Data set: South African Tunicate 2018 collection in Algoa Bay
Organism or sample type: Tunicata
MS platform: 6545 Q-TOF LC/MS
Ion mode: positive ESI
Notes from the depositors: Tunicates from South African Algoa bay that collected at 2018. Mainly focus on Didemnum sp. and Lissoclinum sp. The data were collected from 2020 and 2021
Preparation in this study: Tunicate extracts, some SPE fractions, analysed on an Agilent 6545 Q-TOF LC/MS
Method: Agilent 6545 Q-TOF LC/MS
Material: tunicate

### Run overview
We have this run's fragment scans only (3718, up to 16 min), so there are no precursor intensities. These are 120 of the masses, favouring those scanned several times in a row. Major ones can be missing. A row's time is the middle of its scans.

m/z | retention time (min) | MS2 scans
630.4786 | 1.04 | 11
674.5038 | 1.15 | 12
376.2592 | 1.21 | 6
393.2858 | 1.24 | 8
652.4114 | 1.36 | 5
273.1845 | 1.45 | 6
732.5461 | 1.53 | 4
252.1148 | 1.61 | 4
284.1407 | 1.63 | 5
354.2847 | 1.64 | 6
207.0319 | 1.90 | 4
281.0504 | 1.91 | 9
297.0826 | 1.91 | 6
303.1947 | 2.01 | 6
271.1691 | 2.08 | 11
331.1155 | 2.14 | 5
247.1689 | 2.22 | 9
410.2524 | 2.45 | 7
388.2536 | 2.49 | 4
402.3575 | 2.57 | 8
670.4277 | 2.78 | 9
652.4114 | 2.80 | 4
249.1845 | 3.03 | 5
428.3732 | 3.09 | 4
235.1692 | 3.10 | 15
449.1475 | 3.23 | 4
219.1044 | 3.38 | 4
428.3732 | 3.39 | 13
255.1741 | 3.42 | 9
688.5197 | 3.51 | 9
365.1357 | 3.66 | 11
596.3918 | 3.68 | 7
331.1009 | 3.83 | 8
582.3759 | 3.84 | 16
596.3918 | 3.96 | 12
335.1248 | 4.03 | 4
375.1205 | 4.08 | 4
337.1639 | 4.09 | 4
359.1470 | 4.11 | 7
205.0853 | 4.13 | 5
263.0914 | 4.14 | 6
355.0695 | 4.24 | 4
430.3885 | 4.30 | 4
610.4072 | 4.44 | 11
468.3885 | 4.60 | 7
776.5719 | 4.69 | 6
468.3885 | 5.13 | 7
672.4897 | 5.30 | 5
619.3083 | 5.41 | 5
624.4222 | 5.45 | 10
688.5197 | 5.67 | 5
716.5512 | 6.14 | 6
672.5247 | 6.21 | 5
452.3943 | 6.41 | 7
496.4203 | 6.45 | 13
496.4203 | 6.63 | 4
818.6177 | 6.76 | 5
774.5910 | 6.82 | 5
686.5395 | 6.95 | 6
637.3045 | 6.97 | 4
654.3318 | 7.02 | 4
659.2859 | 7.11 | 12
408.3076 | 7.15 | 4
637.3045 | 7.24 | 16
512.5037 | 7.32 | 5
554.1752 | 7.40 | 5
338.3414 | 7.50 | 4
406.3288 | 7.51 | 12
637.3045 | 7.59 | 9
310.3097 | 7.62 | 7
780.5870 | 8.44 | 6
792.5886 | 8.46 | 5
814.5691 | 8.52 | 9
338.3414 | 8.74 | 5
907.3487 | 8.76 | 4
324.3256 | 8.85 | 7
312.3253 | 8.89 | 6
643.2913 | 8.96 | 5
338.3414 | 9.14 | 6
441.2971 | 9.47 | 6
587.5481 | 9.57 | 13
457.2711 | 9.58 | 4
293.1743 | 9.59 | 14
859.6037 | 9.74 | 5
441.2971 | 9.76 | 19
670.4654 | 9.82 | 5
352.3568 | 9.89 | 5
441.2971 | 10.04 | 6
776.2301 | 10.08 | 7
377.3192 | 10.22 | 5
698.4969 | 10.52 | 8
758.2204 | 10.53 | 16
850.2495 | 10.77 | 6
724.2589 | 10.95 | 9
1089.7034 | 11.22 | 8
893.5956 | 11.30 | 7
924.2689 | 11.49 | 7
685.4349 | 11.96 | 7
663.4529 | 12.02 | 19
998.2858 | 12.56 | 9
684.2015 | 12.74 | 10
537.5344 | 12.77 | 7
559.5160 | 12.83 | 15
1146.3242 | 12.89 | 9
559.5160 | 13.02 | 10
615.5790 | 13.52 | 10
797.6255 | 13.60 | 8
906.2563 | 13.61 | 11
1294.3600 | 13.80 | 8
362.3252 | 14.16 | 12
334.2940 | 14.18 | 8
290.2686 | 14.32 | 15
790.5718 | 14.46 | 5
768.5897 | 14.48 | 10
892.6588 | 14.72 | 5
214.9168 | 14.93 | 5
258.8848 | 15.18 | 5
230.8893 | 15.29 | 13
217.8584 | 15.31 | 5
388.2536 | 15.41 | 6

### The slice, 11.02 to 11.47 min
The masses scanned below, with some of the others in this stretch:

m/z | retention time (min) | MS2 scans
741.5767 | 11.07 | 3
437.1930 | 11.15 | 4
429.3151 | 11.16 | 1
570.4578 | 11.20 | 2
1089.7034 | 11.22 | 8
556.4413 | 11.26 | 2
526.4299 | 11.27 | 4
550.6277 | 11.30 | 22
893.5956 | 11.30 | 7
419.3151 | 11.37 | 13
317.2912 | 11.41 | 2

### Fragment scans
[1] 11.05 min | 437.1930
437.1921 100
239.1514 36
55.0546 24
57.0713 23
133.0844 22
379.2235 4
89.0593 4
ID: Ion formula probably C24H30NaO6+. This scan alone may not settle the call.

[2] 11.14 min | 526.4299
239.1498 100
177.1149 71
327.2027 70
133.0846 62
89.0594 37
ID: Ion formula probably C27H60NO8+. Estimated probability 0.72.
Peak formulas, by exact mass: 327.2027 = C14H31O8+; 239.1498 = C10H23O6+

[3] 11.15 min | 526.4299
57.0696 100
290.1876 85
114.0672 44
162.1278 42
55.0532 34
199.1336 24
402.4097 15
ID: Ion formula probably C27H60NO8+. This scan alone may not settle the call. Estimated probability 0.70.
Peak formulas, by exact mass: 199.1336 = C11H19O3+; 162.1278 = C11H16N+; 57.0696 = C4H9+; 55.0532 = C4H7+

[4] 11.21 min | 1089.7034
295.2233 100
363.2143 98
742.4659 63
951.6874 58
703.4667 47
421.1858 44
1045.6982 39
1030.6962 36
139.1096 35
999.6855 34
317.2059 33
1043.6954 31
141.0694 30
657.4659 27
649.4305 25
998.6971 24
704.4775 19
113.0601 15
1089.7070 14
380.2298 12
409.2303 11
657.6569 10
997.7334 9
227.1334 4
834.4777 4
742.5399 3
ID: Neutral losses: CH2O2 to 1043.6954. Fragments with one fitting formula: 141.0694 C11H9+, 113.0601 C6H9O2+. No formula scored well. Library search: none.

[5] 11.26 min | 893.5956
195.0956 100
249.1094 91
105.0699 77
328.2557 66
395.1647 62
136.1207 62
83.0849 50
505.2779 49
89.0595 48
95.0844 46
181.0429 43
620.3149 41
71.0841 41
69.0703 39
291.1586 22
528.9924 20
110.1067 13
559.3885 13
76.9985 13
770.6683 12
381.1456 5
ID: Fragments with one fitting formula: 105.0699 C8H9+, 89.0595 C4H9O2+, 83.0849 C6H11+, 69.0703 C5H9+. No formula scored well. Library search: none.

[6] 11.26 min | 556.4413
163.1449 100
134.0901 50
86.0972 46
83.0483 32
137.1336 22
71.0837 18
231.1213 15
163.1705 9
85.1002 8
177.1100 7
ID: Ion formula probably C28H62NO9+. This scan alone may not settle the call. Some main peaks are unassigned, so the spectrum may be mixed.

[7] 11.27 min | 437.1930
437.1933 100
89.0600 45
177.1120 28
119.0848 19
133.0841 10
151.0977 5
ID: Tentatively Eplerenone, COC(=O)C1CC2=CC(=O)CCC2(C)C23OC2CC2(C)C(CCC24CCC(=O)O4)C13 (C24H30O6, [M+Na]+). This scan alone may not settle the call. Estimated probability 0.51.
Peak formulas, by exact mass: 437.1933 = C24H30NaO6+ precursor; 119.0848 = C9H11+
Possible structures for C24H30O6 [M+Na]+ (probability): Eplerenone, COC(=O)C1CC2=CC(=O)CCC2(C)C23OC2CC2(C)C(CCC24CCC(=O)O4)C13 51%; not listed 49%

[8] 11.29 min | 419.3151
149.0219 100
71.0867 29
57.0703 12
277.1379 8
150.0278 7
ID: Ion formula C26H43O4+; adduct and structure open. This scan alone may not settle the call.

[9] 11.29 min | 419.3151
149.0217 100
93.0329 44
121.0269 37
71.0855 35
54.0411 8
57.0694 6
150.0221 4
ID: Ion formula C26H43O4+; adduct and structure open. This scan alone may not settle the call. Some main peaks are unassigned, so the spectrum may be mixed.

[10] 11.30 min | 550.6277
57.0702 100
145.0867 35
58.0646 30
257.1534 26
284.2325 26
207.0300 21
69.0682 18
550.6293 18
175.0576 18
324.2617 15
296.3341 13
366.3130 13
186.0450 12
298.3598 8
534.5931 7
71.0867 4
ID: Ion formula probably C38H80N+.

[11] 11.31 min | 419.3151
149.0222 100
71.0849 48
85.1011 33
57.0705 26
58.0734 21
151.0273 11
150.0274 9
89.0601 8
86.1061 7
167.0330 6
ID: Likely formula C26H42O4 ([M+H]+, ion C26H43O4+). Estimated probability 0.89. Class: Benzene and substituted derivatives. This scan alone may not settle the call.
Peak formulas, by exact mass: 167.0330 = C8H7O4+; 149.0222 = C8H5O3+; 85.1011 = C6H13+; 71.0849 = C5H11+; 57.0705 = C4H9+
Possible structures for C26H42O4 [M+H]+ (probability): Diisononyl phthalate, CC(C)CCCCCCOC(=O)c1ccccc1C(=O)OCCCCCCC(C)C 24%; Octyl decyl phthalate, CCCCCCCCCCOC(=O)c1ccccc1C(=O)OCCCCCCCC 4%; 2-(16-methylheptadecoxycarbonyl)benzoic acid, CC(C)CCCCCCCCCCCCCCCOC(=O)c1ccccc1C(=O)O 4%; not listed 68%

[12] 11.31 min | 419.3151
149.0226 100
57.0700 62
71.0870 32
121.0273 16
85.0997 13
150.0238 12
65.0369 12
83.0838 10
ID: Ion formula C26H43O4+; adduct and structure open. Estimated probability 0.98. Class: Benzene and substituted derivatives. This scan alone may not settle the call.
Peak formulas, by exact mass: 149.0226 = C8H5O3+; 57.0700 = C4H9+
Possible structures for C26H42O4 [M+H]+ (probability): Diisononyl phthalate, CC(C)CCCCCCOC(=O)c1ccccc1C(=O)OCCCCCCC(C)C 29%; Dinonyl phthalate, CCCCCCCCCOC(=O)c1ccccc1C(=O)OCCCCCCCCC 5%; Octyl decyl phthalate, CCCCCCCCCCOC(=O)c1ccccc1C(=O)OCCCCCCCC 3%; not listed 63%

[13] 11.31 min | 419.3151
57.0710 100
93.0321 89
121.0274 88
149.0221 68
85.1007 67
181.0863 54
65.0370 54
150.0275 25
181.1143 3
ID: Ion formula C26H43O4+; adduct and structure open. This scan alone may not settle the call.

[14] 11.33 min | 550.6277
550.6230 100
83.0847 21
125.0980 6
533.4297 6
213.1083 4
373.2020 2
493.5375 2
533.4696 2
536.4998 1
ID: Fragments with one fitting formula: 83.0847 C6H11+. Ranked ion formulas (unconfirmed): C38H80N+, score 0.08. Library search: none.

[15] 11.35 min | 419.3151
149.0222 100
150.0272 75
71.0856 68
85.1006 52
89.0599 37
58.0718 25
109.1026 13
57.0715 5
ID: Ion formula C26H43O4+; adduct and structure open. This scan alone may not settle the call. Estimated probability 0.98.
Peak formulas, by exact mass: 149.0222 = C8H5O3+; 85.1006 = C6H13+; 71.0856 = C5H11+
Possible structures for C26H42O4 [M+H]+ (probability): Diisononyl phthalate, CC(C)CCCCCCOC(=O)c1ccccc1C(=O)OCCCCCCC(C)C 23%; Bis(3,5,5-trimethylhexyl) phthalate, CC(CCOC(=O)c1ccccc1C(=O)OCCC(C)CC(C)(C)C)CC(C)(C)C 11%; not listed 66%

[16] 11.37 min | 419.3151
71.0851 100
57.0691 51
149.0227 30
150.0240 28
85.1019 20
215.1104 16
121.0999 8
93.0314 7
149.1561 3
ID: Ranked ion formulas (unconfirmed): C26H43O4+, score 0.75. Under C26H43O4+: assigned ions: 149.0227 C8H5O3+, 85.1019 C6H13+, 71.0851 C5H11+, 57.0691 C4H9+. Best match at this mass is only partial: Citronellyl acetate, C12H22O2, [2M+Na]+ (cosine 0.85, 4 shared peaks).

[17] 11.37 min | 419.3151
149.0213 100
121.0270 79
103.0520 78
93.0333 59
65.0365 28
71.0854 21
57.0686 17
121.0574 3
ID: Ion formula C26H43O4+; adduct and structure open. This scan alone may not settle the call.

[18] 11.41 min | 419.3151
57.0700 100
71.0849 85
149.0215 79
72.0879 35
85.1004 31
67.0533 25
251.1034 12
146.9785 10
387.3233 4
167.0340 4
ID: Fragments with one fitting formula: 85.1004 C6H13+, 71.0849 C5H11+, 67.0533 C5H7+, 57.0700 C4H9+. No formula scored well. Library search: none.

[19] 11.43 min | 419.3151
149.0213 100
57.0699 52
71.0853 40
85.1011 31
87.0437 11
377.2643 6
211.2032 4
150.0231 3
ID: Fragments with one fitting formula: 87.0437 C4H7O2+, 85.1011 C6H13+, 71.0853 C5H11+, 57.0699 C4H9+. No formula scored well. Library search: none.

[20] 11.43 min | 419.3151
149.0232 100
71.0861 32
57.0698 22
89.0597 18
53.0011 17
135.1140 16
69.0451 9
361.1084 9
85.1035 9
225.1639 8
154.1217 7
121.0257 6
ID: Fragments with one fitting formula: 89.0597 C4H9O2+, 71.0861 C5H11+, 69.0451 C3H5N2+, 57.0698 C4H9+. No formula scored well. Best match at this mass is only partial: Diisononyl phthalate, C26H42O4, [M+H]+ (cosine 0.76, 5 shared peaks).

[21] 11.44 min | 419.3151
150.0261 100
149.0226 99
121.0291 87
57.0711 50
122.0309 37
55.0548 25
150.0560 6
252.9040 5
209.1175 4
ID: Likely formula C26H42O4 ([M+H]+, ion C26H43O4+). Estimated probability 0.76. Class: Benzene and substituted derivatives.
Peak formulas, by exact mass: 149.0226 = C8H5O3+; 121.0291 = C7H5O2+; 55.0548 = C4H7+
Possible structures for C26H42O4 [M+H]+ (probability): Octyl decyl phthalate, CCCCCCCCCCOC(=O)c1ccccc1C(=O)OCCCCCCCC 10%; Diisononyl phthalate, CC(C)CCCCCCOC(=O)c1ccccc1C(=O)OCCCCCCC(C)C 7%; Dinonyl phthalate, CCCCCCCCCOC(=O)c1ccccc1C(=O)OCCCCCCCCC 5%; not listed 78%

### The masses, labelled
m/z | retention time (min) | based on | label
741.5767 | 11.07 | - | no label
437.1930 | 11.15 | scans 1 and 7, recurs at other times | tentatively Eplerenone, C24H30O6 [M+Na]+ (perhaps background, or a peak's tail)
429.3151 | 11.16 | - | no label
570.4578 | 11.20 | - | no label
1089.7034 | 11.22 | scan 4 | no label
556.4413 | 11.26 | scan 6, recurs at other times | tentatively C28H62NO9+ (the spectrum may be mixed) (perhaps background, or a peak's tail)
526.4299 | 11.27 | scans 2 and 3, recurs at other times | tentatively C27H60NO8+ (perhaps background, or a peak's tail)
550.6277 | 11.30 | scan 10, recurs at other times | tentatively C38H80N+ (perhaps background, or a peak's tail)
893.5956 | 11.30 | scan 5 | no label
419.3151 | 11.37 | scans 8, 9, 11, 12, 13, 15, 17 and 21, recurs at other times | probably C26H42O4 [M+H]+ (perhaps background, or a peak's tail)
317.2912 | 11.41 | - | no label